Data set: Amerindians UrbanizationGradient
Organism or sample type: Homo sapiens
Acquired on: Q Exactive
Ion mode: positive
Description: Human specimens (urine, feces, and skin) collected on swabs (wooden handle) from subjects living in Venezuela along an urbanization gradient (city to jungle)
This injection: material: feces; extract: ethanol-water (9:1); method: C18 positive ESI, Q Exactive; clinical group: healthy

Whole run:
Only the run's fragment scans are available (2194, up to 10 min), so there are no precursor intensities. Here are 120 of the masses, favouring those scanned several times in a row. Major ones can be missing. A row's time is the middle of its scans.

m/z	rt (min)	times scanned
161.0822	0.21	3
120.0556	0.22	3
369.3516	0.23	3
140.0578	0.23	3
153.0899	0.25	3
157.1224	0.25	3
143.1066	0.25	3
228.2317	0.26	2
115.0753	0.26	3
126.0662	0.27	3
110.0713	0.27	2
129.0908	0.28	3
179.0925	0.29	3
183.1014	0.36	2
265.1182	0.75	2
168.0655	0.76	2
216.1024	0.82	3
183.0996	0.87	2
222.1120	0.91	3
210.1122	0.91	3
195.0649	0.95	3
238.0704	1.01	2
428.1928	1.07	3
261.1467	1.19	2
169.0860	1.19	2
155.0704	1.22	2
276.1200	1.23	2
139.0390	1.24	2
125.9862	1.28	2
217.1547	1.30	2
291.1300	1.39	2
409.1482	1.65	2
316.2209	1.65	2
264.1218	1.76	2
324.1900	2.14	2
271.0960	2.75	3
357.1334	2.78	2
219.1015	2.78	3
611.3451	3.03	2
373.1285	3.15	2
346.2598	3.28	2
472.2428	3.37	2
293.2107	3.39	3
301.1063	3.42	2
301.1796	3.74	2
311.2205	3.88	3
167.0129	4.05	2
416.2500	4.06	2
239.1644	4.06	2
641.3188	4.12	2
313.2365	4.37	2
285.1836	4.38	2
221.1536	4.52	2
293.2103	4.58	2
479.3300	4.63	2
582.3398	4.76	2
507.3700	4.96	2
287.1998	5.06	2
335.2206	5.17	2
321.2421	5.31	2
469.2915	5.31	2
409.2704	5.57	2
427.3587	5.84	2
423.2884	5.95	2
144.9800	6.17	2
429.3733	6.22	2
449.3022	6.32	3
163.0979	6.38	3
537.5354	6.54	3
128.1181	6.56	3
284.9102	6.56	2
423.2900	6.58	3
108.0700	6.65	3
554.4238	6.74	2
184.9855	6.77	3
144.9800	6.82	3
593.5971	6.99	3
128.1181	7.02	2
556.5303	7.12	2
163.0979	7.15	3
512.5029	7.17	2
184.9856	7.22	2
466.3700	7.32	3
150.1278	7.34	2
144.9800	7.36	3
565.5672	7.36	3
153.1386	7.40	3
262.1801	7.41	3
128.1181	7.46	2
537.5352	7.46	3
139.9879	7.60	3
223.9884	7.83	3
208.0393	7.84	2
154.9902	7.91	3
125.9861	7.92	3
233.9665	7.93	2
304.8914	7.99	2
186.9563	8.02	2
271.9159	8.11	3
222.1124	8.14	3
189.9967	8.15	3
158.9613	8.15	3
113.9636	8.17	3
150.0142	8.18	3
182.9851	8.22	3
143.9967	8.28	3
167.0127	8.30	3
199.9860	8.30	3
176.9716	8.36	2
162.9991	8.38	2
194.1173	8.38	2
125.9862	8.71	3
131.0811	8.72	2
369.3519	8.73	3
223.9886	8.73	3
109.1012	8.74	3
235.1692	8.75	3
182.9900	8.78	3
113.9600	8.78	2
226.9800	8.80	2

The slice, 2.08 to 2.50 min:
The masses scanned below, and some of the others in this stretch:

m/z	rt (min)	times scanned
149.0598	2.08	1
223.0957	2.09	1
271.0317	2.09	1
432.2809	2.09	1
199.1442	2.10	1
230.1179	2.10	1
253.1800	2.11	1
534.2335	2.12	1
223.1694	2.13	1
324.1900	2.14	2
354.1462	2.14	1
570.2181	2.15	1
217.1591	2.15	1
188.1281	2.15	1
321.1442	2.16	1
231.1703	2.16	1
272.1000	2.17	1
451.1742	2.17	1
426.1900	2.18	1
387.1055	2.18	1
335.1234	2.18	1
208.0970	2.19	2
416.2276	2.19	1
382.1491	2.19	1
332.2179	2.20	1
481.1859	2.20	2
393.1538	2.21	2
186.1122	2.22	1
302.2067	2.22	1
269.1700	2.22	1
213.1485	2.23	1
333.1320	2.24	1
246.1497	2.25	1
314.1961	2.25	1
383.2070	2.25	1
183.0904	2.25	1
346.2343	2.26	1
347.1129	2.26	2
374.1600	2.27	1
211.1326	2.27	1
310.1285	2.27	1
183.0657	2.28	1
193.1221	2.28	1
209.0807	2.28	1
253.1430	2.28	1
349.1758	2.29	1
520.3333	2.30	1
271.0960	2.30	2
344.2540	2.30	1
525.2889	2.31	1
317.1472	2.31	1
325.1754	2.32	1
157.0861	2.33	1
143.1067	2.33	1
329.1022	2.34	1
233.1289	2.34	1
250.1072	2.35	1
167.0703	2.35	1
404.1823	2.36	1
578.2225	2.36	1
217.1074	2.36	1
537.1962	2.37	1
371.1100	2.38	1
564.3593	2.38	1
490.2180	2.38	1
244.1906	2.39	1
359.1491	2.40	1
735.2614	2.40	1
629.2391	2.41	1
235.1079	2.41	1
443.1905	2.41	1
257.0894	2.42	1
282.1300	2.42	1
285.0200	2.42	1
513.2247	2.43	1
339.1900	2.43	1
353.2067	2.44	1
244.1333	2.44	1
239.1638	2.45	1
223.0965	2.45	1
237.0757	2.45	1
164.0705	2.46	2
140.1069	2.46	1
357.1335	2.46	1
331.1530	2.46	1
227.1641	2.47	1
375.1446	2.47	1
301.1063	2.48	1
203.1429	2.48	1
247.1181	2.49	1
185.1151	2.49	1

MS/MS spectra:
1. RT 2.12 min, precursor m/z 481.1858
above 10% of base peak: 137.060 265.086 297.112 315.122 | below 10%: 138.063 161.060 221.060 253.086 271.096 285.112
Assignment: Best ion formula, uncertain: C27H29O8+.
Peaks:
315.122 C18H19O5+
297.112 C18H17O4+
285.112 C17H17O4+
265.086 C17H13O3+
137.060 C8H9O2+

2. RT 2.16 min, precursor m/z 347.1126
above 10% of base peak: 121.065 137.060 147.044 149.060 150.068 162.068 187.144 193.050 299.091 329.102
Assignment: Ion formula C18H19O7+; adduct and structure open.
Peaks:
329.102 C18H17O6+
299.091 C17H15O5+
193.050 C10H9O4+
162.068 C10H10O2+•
150.068 C9H10O2+•
149.060 C9H9O2+
147.044 C9H7O2+
137.060 C8H9O2+
121.065 C8H9O+
Ranked candidates:
guaiacylglycerol-beta-vanillic acid ether, COc1cc(C(O)C(CO)Oc2ccc(C(=O)O)cc2OC)ccc1O as [M+H-H2O]+ 27%
COc1cc(C2Oc3cc(C=O)cc(OC)c3OC2CO)ccc1O as [M+H]+ 5%
COc1cc(C2Oc3c(OC)cc(C(=O)O)cc3C2CO)ccc1O as [M+H]+ 5%
other 63%

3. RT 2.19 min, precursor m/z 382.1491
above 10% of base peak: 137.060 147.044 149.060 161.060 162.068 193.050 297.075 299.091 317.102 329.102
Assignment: Ion formula C18H24NO8+; adduct and structure open.
Peaks:
329.102 C18H17O6+
317.102 C17H17O6+
299.091 C17H15O5+
297.075 C17H13O5+
193.050 C10H9O4+
162.068 C10H10O2+•
161.060 C10H9O2+
149.060 C9H9O2+
147.044 C9H7O2+
137.060 C8H9O2+

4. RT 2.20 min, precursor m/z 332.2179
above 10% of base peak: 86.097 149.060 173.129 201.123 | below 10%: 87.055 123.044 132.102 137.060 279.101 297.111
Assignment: Tentatively Ser-Ile-Ile, CCC(C)C(NC(=O)C(NC(=O)C(N)CO)C(C)CC)C(=O)O or a related isomer (C15H29N3O5, [M+H]+). Class: Carboxylic acids and derivatives.
Peaks:
201.123 C9H17N2O3+
173.129 C8H17N2O2+
149.060 C9H9O2+
137.060 C8H9O2+
132.102 C6H14NO2+
123.044 C7H7O2+
87.055 C3H7N2O+
86.097 C5H12N+
Ranked candidates for C15H29N3O5 [M+H]+:
Ser-Ile-Ile, CCC(C)C(NC(=O)C(NC(=O)C(N)CO)C(C)CC)C(=O)O 9%
Ser-Leu-Leu, CC(C)CC(NC(=O)C(CC(C)C)NC(=O)C(N)CO)C(=O)O 4%
Ser-Ile-Leu, CCC(C)C(NC(=O)C(N)CO)C(=O)NC(CC(C)C)C(=O)O 3%
other 84%

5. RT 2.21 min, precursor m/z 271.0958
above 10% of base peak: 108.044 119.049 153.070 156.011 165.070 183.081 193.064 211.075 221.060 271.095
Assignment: C16H15O4+; most likely C16H14O4 as [M+H]+. No structure assigned.
Peaks:
271.095 precursor
221.060 C15H9O2+
211.075 C14H11O2+
193.064 C14H9O+
183.081 C13H11O+
165.070 C13H9+
153.070 C12H9+
119.049 C8H7O+
Ranked candidates for C16H14O4 [M+H]+:
COc1cc(C=Cc2ccc(O)c(C=O)c2)ccc1O 8%
COc1cc(C=Cc2ccc(O)cc2)cc(C=O)c1O (in silico) 5%
other 87%

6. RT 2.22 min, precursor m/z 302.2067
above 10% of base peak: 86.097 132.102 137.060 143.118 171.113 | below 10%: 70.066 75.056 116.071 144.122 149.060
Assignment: C14H28N3O4+; most likely C14H27N3O4 as [M+H]+. No structure assigned.
Peaks:
171.113 C8H15N2O2+
143.118 C7H15N2O+
137.060 C8H9O2+
132.102 C6H14NO2+
86.097 C5H12N+
75.056 C2H7N2O+
Ranked candidates for C14H27N3O4 [M+H]+:
Ala-Val-Leu, CC(C)CC(NC(=O)C(NC(=O)C(C)N)C(C)C)C(=O)O 18%
Ala-Val-Ile, CCC(C)C(NC(=O)C(NC(=O)C(C)N)C(C)C)C(=O)O 9%
other 73%

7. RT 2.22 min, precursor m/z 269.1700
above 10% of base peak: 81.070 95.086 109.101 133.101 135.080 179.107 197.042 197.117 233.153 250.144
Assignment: Fragments with one fitting formula: 133.101 C10H13+, 109.101 C8H13+, 95.086 C7H11+, 81.070 C6H9+.

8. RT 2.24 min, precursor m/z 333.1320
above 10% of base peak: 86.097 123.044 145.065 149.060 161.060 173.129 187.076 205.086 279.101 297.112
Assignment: Neutral losses: 2 H2O to 297.112, 3 H2O to 279.101, C6H10O4 to 187.076. Fragments with one fitting formula: 86.097 C5H12N+. Often a marker: 86.097 (leucine or isoleucine immonium); isomers are possible.

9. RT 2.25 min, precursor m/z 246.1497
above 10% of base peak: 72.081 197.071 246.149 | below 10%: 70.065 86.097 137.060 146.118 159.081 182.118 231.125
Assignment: Fragments with one fitting formula: 86.097 C5H12N+, 72.081 C4H10N+, 70.065 C4H8N+. Often a marker: 86.097 (leucine or isoleucine immonium), 70.065 (proline immonium); isomers are possible.

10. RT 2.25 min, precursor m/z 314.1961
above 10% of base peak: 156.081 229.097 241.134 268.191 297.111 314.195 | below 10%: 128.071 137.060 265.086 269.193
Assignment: Best ion formula, uncertain: C16H28NO5+. A better scan would help confirm this.
Peaks:
314.195 precursor
268.191 C15H26NO3+
156.081 C11H10N+
137.060 C8H9O2+
128.071 C6H10NO2+

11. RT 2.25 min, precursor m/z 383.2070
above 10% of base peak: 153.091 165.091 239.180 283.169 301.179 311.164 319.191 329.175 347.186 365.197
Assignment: Neutral losses: H2O to 365.197, 2 H2O to 347.186, 3 H2O to 329.175, CH2O2 + H2O to 319.191. Formula candidates: C21H27N4O3+, score 0.40.

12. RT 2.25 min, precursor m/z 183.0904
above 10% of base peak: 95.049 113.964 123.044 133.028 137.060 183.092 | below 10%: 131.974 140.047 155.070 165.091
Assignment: Unassigned.

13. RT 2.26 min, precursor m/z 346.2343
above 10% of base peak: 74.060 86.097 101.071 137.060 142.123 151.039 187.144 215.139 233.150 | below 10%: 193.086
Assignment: C16H32N3O5+; most likely C16H31N3O5 as [M+H]+. No structure assigned. Class: Polypeptides.
Peaks:
233.150 C10H21N2O4+
215.139 C10H19N2O3+
187.144 C9H19N2O2+
151.039 C8H7O3+
142.123 C8H16NO+
137.060 C8H9O2+
101.071 C4H9N2O+
86.097 C5H12N+
74.060 C3H8NO+
Ranked candidates for C16H31N3O5 [M+H]+:
Thr-Ile-Ile, CCC(C)C(NC(=O)C(NC(=O)C(N)C(C)O)C(C)CC)C(=O)O 18%
Thr-Leu-Ile, CCC(C)C(NC(=O)C(CC(C)C)NC(=O)C(N)C(C)O)C(=O)O 5%
Thr-Ile-Leu, CCC(C)C(NC(=O)C(N)C(C)O)C(=O)NC(CC(C)C)C(=O)O 4%
other 73%

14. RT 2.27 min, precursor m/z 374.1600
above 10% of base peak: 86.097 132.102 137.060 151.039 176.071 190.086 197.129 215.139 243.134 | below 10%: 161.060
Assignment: Best ion formula, uncertain: C20H24NO6+.
Peaks:
190.086 C11H12NO2+
176.071 C10H10NO2+
161.060 C10H9O2+
151.039 C8H7O3+
137.060 C8H9O2+
132.102 C6H14NO2+
86.097 C5H12N+

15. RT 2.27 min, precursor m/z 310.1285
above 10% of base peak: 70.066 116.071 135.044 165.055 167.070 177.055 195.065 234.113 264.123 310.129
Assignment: C15H20NO6+; most likely C15H19NO6 as [M+H]+. No structure assigned. Class: Carboxylic acids and derivatives.
Peaks:
310.129 precursor
264.123 C14H18NO4+
234.113 C13H16NO3+
195.065 C10H11O4+
177.055 C10H9O3+
167.070 C9H11O3+
165.055 C9H9O3+
135.044 C8H7O2+
116.071 C5H10NO2+
70.066 C4H8N+
Ranked candidates for C15H19NO6 [M+H]+:
COc1cc(CC(O)C(=O)N2CCCC2C(=O)O)ccc1O (in silico) 12%
other 88%

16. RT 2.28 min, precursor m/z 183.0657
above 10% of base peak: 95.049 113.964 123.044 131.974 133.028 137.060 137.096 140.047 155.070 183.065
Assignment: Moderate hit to Syringaldehyde, COc1cc(C=O)cc(OC)c1O; C9H10O4 as [M+H]+. The formula is firmer than the structure. Belongs to Benzenoids / Phenols.
Peaks:
183.065 precursor
155.070 C8H11O3+
140.047 C7H8O3+•
123.044 C7H7O2+
95.049 C6H7O+

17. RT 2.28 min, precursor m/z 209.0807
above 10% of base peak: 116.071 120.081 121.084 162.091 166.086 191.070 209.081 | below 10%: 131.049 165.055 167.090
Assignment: Neutral losses: H2O to 191.070. Fragments with one fitting formula: 116.071 C5H10NO2+.

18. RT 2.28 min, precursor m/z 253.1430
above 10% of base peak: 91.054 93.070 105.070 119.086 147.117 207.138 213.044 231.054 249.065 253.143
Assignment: Best ion formula, uncertain: C14H21O4+.
Peaks:
253.143 precursor
207.138 C13H19O2+
147.117 C11H15+
119.086 C9H11+
105.070 C8H9+
93.070 C7H9+
91.054 C7H7+

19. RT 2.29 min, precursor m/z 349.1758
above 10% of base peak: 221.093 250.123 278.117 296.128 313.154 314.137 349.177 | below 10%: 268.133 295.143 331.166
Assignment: C18H25N2O5+; most likely C18H24N2O5 as [M+H]+. No structure assigned. A better scan would help confirm this.
Peaks:
349.177 precursor
331.166 C18H23N2O4+
313.154 C18H21N2O3+
296.128 C18H18NO3+
295.143 C18H19N2O2+
278.117 C18H16NO2+
268.133 C17H18NO2+
250.123 C17H16NO+
221.093 C11H13N2O3+

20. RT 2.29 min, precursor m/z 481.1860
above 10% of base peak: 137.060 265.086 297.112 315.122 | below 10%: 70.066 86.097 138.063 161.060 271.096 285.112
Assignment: Best ion formula, uncertain: C27H29O8+.
Peaks:
315.122 C18H19O5+
297.112 C18H17O4+
285.112 C17H17O4+
265.086 C17H13O3+
137.060 C8H9O2+

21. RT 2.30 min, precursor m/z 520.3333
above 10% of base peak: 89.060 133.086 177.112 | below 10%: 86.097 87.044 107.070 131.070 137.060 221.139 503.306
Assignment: C22H46O12, seen as [M+NH4]+. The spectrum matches undecaethylene glycol, OCCOCCOCCOCCOCCOCCOCCOCCOCCOCCOCCO (MSI level 2). Class: Organic oxygen compounds > Organooxygen compounds.
Peaks:
503.306 C22H47O12+
221.139 C10H21O5+
177.112 C8H17O4+
133.086 C6H13O3+
131.070 C6H11O3+
89.060 C4H9O2+
87.044 C4H7O2+

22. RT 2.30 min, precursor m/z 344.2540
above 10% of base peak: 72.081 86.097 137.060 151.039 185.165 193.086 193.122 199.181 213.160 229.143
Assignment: C17H34N3O4+; most likely C17H33N3O4 as [M+H]+. No structure assigned. Class: Polypeptides.
Peaks:
229.143 C12H21O4+
213.160 C11H21N2O2+
199.181 C11H23N2O+
185.165 C10H21N2O+
151.039 C8H7O3+
137.060 C8H9O2+
86.097 C5H12N+
72.081 C4H10N+
Ranked candidates for C17H33N3O4 [M+H]+:
Val-Ile-Ile, CCC(C)C(NC(=O)C(NC(=O)C(N)C(C)C)C(C)CC)C(=O)O 6%
Val-Ile-Leu, CCC(C)C(NC(=O)C(N)C(C)C)C(=O)NC(CC(C)C)C(=O)O 4%
Val-Leu-Ile, CCC(C)C(NC(=O)C(CC(C)C)NC(=O)C(N)C(C)C)C(=O)O 3%
other 87%

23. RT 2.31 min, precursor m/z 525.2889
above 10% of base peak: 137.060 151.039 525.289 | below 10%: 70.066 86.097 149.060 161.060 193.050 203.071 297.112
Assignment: Comes out with scan 21, and the two masses fit one molecule, C22H46O12, as [M+NH4]+ there and [M+Na]+ here. From this scan alone: Fragments with one fitting formula: 86.097 C5H12N+, 70.066 C4H8N+. Often a marker: 86.097 (leucine or isoleucine immonium), 70.066 (proline immonium); isomers are possible.

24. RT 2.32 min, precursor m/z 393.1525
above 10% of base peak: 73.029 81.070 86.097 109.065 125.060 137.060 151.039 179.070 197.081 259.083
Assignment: Possibly a dimer of the ion at 197.081. Fragments with one fitting formula: 86.097 C5H12N+, 81.070 C6H9+, 73.029 C3H5O2+. Often a marker: 86.097 (leucine or isoleucine immonium); isomers are possible.

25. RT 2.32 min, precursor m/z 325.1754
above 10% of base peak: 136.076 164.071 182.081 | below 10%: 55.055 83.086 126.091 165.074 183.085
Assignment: Best ion formula, uncertain: C16H25N2O5+. The call may need more than this one scan.
Peaks:
182.081 C9H12NO3+
164.071 C9H10NO2+
136.076 C8H10NO+
126.091 C7H12NO+
83.086 C6H11+

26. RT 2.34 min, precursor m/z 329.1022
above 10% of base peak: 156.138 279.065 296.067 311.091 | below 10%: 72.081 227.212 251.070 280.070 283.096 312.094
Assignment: C18H17O6+; most likely C18H16O6 as [M+H]+. No structure assigned.
Peaks:
311.091 C18H15O5+
296.067 C17H12O5+•
283.096 C17H15O4+
279.065 C17H11O4+
251.070 C16H11O3+

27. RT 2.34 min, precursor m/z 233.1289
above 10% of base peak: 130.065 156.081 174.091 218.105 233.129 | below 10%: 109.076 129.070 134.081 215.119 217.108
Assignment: [M+H]+ of C13H16N2O2; best candidate, uncertain: N-acetyl-l-tryptophanol, CC(=O)NC(CO)Cc1c[nH]c2ccccc12. Class: Indoles and derivatives.
Peaks:
233.129 precursor
218.105 C12H14N2O2+•
215.119 C13H15N2O+
174.091 C11H12NO+
156.081 C11H10N+
130.065 C9H8N+
129.070 C10H9+
109.076 C6H9N2+
Ranked candidates for C13H16N2O2 [M+H]+:
N-acetyl-l-tryptophanol, CC(=O)NC(CO)Cc1c[nH]c2ccccc12 58%
other 42%

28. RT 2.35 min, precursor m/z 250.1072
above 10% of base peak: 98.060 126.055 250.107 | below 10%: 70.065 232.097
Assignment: C13H16NO4+; most likely C13H15NO4 as [M+H]+. No structure assigned.
Peaks:
250.107 precursor
126.055 C6H8NO2+
98.060 C5H8NO+
70.065 C4H8N+
Ranked candidates for C13H15NO4 [M+H]+:
(4-methoxyphenyl) 3-oxopiperidine-1-carboxylate, COc1ccc(OC(=O)N2CCCC(=O)C2)cc1 6%
(3-methoxyphenyl) 3-oxopiperidine-1-carboxylate, COc1cccc(OC(=O)N2CCCC(=O)C2)c1 5%
(2-methoxyphenyl) 3-oxopiperidine-1-carboxylate, COc1ccccc1OC(=O)N1CCCC(=O)C1 4%
1-[2-(2-methoxyphenoxy)ethyl]pyrrolidine-2,5-dione, COc1ccccc1OCCN1C(=O)CCC1=O 3%
other 82%

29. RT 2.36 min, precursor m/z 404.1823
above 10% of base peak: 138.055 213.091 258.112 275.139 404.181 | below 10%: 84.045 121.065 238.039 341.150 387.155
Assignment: Neutral losses: C5H7NO3 to 275.139. Formula candidates: C20H26N3O6+, score 0.83. If right, neutral C20H25N3O6, [M+H]+. Assuming C20H26N3O6+: fragment formulas: 387.155 C20H23N2O6+, 341.150 C19H21N2O4+, 275.139 C15H19N2O3+, 258.112 C15H16NO3+, 213.091 C14H13O2+, 138.055 C7H8NO2+, 121.065 C8H9O+, 84.045 C4H6NO+.

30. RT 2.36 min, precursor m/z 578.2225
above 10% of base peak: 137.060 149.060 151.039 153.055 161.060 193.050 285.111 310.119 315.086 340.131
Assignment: C28H36NO12+; most likely C28H32O12 as [M+NH4]+. No structure assigned.
Peaks:
340.131 C20H20O5+•
315.086 C17H15O6+
310.119 C19H18O4+•
285.111 C17H17O4+
193.050 C10H9O4+
161.060 C10H9O2+
153.055 C8H9O3+
151.039 C8H7O3+
149.060 C9H9O2+
137.060 C8H9O2+
Ranked candidates for C28H32O12 [M+NH4]+:
COc1cc(C(O)C(CO)Oc2ccc(C(O)C(CO)Oc3ccc(C(=O)O)cc3OC)cc2OC)ccc1O (in silico) 12%
other 88%

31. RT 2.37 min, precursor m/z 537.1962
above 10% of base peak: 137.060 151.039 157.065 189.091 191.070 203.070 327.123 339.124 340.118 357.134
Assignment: C26H33O12+; most likely C26H32O12 as [M+H]+. No structure assigned. Class: Lignan glycosides.
Peaks:
357.134 C20H21O6+
339.124 C20H19O5+
327.123 C19H19O5+
203.070 C12H11O3+
191.070 C11H11O3+
189.091 C12H13O2+
157.065 C11H9O+
151.039 C8H7O3+
137.060 C8H9O2+
Ranked candidates for C26H32O12 [M+H]+:
1-Hydroxypinoresinol 1-O-glucoside, COc1cc(C2OCC3(OC4OC(CO)C(O)C(O)C4O)C(c4ccc(O)c(OC)c4)OCC23)ccc1O 22%
COc1cc(C2OCC(C(=O)c3ccc(OC4OC(CO)C(O)C(O)C4O)c(OC)c3)C2CO)ccc1O 7%
other 71%

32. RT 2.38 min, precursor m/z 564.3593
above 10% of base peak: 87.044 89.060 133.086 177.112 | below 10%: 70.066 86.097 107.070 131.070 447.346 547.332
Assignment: C24H50O13, seen as [M+NH4]+. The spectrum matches dodecaethylene glycol, C(COCCOCCOCCO)OCCOCCOCCOCCOCCOCCOCCOCCO (MSI level 2). Belongs to Organic oxygen compounds > Organooxygen compounds.
Peaks:
547.332 C24H51O13+
177.112 C8H17O4+
133.086 C6H13O3+
131.070 C6H11O3+
89.060 C4H9O2+
87.044 C4H7O2+

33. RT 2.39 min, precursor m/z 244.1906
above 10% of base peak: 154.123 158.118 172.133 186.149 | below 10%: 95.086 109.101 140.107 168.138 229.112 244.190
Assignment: Ion formula C13H26NO3+; adduct and structure open.
Peaks:
244.190 precursor
186.149 C10H20NO2+
172.133 C9H18NO2+
168.138 C10H18NO+
158.118 C8H16NO2+
154.123 C9H16NO+
140.107 C8H14NO+
109.101 C8H13+
95.086 C7H11+

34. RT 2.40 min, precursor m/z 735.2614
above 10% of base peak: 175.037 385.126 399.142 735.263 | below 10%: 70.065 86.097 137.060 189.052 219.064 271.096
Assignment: Best ion formula, uncertain: C37H44NaO14+.
Peaks:
735.263 precursor
385.126 C19H22NaO7+
219.064 C10H12NaO4+
189.052 C9H10NaO3+
175.037 C8H8NaO3+
137.060 C8H9O2+
Ranked candidates for C37H44O14 [M+Na]+:
COc1cc(C(O)C(CO)Oc2ccc(C(O)C(CO)Oc3ccc(C(O)C(CO)c4ccc(O)c(OC)c4)cc3OC)cc2OC)ccc1O 13%
other 87%

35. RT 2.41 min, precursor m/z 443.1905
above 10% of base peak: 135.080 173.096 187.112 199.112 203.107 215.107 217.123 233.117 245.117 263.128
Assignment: C21H31O10+; most likely C21H30O10 as [M+H]+. No structure assigned. Class: Prenol lipids.
Peaks:
263.128 C15H19O4+
245.117 C15H17O3+
233.117 C14H17O3+
217.123 C14H17O2+
215.107 C14H15O2+
203.107 C13H15O2+
199.112 C14H15O+
187.112 C13H15O+
173.096 C12H13O+
135.080 C9H11O+
Ranked candidates for C21H30O10 [M+H]+:
CC(C=CC1(O)C(C)=CC(=O)CC1(C)COC1OC(CO)C(O)C(O)C1O)=CC(=O)O 8%
CC(C=CC1(O)C(COC2OC(CO)C(O)C(O)C2O)=CC(=O)CC1(C)C)=CC(=O)O 5%
other 87%

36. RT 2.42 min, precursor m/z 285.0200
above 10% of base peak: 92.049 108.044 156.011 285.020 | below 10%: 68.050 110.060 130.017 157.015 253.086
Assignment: C10H9ClN4O2S, seen as [M+H]+. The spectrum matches Sulfachloropyridazine, Clc1ccc(NS(=O)(=O)c2ccc(N)cc2)nn1 (MSI level 2). Could also be Sulfaclozine (Nc1ccc(S(=O)(=O)Nc2cncc(Cl)n2)cc1).
Peaks:
285.020 precursor
156.011 C6H6NO2S+
130.017 C4H5ClN3+
110.060 C6H8NO+
108.044 C6H6NO+
92.049 C6H6N+
68.050 C4H6N+

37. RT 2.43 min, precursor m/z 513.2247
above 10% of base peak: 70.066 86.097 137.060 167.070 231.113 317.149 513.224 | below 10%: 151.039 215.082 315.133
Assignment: Fragments with one fitting formula: 86.097 C5H12N+, 70.066 C4H8N+.

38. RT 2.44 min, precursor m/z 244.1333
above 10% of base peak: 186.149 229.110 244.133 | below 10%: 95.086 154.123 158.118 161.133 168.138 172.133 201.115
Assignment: Best ion formula, uncertain: C15H18NO2+.

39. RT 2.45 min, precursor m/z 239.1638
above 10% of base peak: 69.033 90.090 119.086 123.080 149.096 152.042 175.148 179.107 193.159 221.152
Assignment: C14H23O3+; most likely C14H22O3 as [M+H]+. No structure assigned.
Peaks:
193.159 C13H21O+
179.107 C11H15O2+
175.148 C13H19+
149.096 C10H13O+
123.080 C8H11O+
119.086 C9H11+
69.033 C4H5O+

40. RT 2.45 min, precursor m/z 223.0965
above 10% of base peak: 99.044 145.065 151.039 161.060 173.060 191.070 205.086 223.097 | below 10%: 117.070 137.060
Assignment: C12H15O4+; most likely C12H14O4 as [M+H]+. No structure assigned.
Peaks:
223.097 precursor
205.086 C12H13O3+
191.070 C11H11O3+
173.060 C11H9O2+
161.060 C10H9O2+
151.039 C8H7O3+
145.065 C10H9O+
137.060 C8H9O2+
117.070 C9H9+
99.044 C5H7O2+

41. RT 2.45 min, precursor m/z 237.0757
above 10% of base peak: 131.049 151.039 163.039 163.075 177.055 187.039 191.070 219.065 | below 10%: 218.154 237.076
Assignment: C12H13O5+; most likely C12H12O5 as [M+H]+. No structure assigned.
Peaks:
237.076 precursor
219.065 C12H11O4+
191.070 C11H11O3+
187.039 C11H7O3+
177.055 C10H9O3+
163.075 C10H11O2+
163.039 C9H7O3+
151.039 C8H7O3+
131.049 C9H7O+

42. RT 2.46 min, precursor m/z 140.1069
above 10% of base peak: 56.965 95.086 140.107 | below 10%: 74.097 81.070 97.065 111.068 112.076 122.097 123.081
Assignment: Ion formula C8H14NO+; adduct and structure open.
Peaks:
140.107 precursor
123.081 C8H11O+
122.097 C8H12N+
112.076 C6H10NO+
97.065 C6H9O+
95.086 C7H11+
81.070 C6H9+
74.097 C4H12N+

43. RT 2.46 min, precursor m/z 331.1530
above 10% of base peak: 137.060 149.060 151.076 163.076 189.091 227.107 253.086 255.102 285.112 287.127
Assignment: Ion formula C19H23O5+; adduct and structure open.
Peaks:
287.127 C17H19O4+
285.112 C17H17O4+
255.102 C16H15O3+
253.086 C16H13O3+
227.107 C15H15O2+
189.091 C12H13O2+
163.076 C10H11O2+
151.076 C9H11O2+
149.060 C9H9O2+
137.060 C8H9O2+

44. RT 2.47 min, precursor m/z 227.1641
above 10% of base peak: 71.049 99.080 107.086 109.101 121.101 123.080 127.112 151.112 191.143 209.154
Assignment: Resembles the [M+H]+ spectrum of 7-methylidene-10-oxo-4-propan-2-ylundec-5-enoic acid (C=C(C=CC(CCC(=O)O)C(C)C)CCC(C)=O, m/z 253.1798); the precursor differs by -C2H2. (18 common, 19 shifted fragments) Ion C13H23O3+, neutral C13H22O3. Reads as C2H2 fewer. The formula is firmer than the structure.
Peaks:
209.154 C13H21O2+
191.143 C13H19O+
151.112 C10H15O+
127.112 C8H15O+
123.080 C8H11O+
109.101 C8H13+
107.086 C8H11+
71.049 C4H7O+

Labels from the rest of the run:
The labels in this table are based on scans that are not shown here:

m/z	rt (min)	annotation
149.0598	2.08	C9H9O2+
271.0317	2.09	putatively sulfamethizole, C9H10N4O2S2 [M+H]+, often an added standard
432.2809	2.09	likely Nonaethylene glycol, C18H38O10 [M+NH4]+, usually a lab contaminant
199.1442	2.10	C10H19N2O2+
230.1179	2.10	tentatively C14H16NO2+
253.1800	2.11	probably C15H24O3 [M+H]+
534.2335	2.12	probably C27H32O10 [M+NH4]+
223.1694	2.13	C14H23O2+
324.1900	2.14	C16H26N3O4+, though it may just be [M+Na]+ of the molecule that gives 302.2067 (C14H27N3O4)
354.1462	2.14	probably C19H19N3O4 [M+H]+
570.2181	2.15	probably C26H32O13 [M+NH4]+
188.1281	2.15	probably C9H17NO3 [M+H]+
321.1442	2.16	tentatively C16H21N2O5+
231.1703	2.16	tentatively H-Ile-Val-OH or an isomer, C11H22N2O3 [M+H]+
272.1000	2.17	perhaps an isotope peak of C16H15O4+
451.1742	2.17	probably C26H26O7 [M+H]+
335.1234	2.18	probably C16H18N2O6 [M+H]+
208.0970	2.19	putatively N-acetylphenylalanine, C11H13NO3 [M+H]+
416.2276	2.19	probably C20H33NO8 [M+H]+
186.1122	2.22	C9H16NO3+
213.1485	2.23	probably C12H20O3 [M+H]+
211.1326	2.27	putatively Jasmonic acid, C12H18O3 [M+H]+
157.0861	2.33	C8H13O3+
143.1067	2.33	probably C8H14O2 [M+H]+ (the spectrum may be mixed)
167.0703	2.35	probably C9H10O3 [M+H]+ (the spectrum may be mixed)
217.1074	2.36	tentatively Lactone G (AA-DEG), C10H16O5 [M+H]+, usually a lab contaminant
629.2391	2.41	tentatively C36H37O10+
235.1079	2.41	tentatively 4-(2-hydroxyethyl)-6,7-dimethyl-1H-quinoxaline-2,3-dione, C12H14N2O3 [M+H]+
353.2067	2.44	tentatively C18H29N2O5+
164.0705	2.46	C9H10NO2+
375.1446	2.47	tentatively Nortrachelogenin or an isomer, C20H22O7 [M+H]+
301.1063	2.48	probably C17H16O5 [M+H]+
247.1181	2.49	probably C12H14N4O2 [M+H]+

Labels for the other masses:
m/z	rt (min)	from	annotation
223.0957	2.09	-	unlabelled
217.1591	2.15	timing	probably [M+H-2H2O]+ of the molecule that gives 253.1800 (C15H24O3)
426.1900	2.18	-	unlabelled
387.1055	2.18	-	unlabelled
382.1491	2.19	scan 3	C18H24NO8+
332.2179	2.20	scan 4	tentatively Ser-Ile-Ile or an isomer, C15H29N3O5 [M+H]+
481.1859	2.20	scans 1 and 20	tentatively C27H29O8+
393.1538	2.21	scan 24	unlabelled
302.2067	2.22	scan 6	probably C14H27N3O4 [M+H]+
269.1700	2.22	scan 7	unlabelled
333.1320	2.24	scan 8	unlabelled
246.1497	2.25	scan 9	unlabelled
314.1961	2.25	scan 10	tentatively C16H28NO5+
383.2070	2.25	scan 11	unlabelled
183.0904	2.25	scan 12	unlabelled
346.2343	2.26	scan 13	probably C16H31N3O5 [M+H]+
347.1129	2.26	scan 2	C18H19O7+
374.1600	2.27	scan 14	tentatively C20H24NO6+
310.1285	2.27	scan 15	probably C15H19NO6 [M+H]+
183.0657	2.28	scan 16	tentatively Syringaldehyde or an isomer, C9H10O4 [M+H]+
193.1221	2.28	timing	probably [M+H-H2O]+ of the molecule that gives 211.1326 (putatively Jasmonic acid)
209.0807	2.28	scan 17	unlabelled
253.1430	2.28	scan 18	tentatively C14H21O4+
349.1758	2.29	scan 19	probably C18H24N2O5 [M+H]+
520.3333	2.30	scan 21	putatively undecaethylene glycol, C22H46O12 [M+NH4]+, usually a lab contaminant
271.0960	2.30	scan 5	probably C16H14O4 [M+H]+
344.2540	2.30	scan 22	probably C17H33N3O4 [M+H]+
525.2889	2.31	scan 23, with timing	probably [M+Na]+ of the molecule that gives 520.3333 (putatively undecaethylene glycol), usually a lab contaminant
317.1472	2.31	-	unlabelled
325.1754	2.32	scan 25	tentatively C16H25N2O5+
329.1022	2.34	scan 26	probably C18H16O6 [M+H]+
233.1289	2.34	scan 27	tentatively N-acetyl-l-tryptophanol, C13H16N2O2 [M+H]+
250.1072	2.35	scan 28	probably C13H15NO4 [M+H]+
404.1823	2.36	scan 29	unlabelled
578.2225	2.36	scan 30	probably C28H32O12 [M+NH4]+
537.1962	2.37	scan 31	probably C26H32O12 [M+H]+
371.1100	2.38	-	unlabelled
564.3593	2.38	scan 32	putatively dodecaethylene glycol, C24H50O13 [M+NH4]+, usually a lab contaminant
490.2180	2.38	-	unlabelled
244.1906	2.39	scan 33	C13H26NO3+
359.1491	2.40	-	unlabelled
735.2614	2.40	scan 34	tentatively C37H44NaO14+
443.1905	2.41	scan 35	probably C21H30O10 [M+H]+
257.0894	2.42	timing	probably [M+Na]+ of the molecule that gives 235.1079 (C12H14N2O3)
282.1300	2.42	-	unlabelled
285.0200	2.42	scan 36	putatively Sulfachloropyridazine or an isomer, C10H9ClN4O2S [M+H]+, often an added standard
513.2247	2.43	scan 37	unlabelled
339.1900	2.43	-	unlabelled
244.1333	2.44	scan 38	tentatively C15H18NO2+
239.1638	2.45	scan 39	probably C14H22O3 [M+H]+
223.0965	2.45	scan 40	probably C12H14O4 [M+H]+
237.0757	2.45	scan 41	probably C12H12O5 [M+H]+
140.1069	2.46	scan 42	C8H14NO+
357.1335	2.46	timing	probably [M+H-H2O]+ of the molecule that gives 375.1446 (tentatively Nortrachelogenin or an isomer)
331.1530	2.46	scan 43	C19H23O5+
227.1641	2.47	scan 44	probably C13H22O3 [M+H]+
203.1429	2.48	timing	probably [M+H-2H2O]+ of the molecule that gives 239.1638 (C14H22O3)
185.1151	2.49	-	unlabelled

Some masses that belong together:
- At 2.11 min, 2 masses probably come from one molecule, C15H24O3: 253.1800 [M+H]+ and 217.1591 [M+H-2H2O]+.
- At 2.27 min, 2 masses probably come from one molecule, putatively Jasmonic acid (C12H18O3): 211.1326 [M+H]+ and 193.1221 [M+H-H2O]+.
- At 2.30 min, 2 masses probably come from one molecule, putatively undecaethylene glycol (C22H46O12), usually a lab contaminant: 520.3333 [M+NH4]+ and 525.2889 [M+Na]+.
- At 2.41 min, 2 masses probably come from one molecule, tentatively 4-(2-hydroxyethyl)-6,7-dimethyl-1H-quinoxaline-2,3-dione (C12H14N2O3): 235.1079 [M+H]+ and 257.0894 [M+Na]+.
- At 2.45 min, 2 masses probably come from one molecule, C14H22O3: 239.1638 [M+H]+ and 203.1429 [M+H-2H2O]+.
- At 2.47 min, 2 masses probably come from one molecule, tentatively Nortrachelogenin or an isomer (C20H22O7): 375.1446 [M+H]+ and 357.1335 [M+H-H2O]+.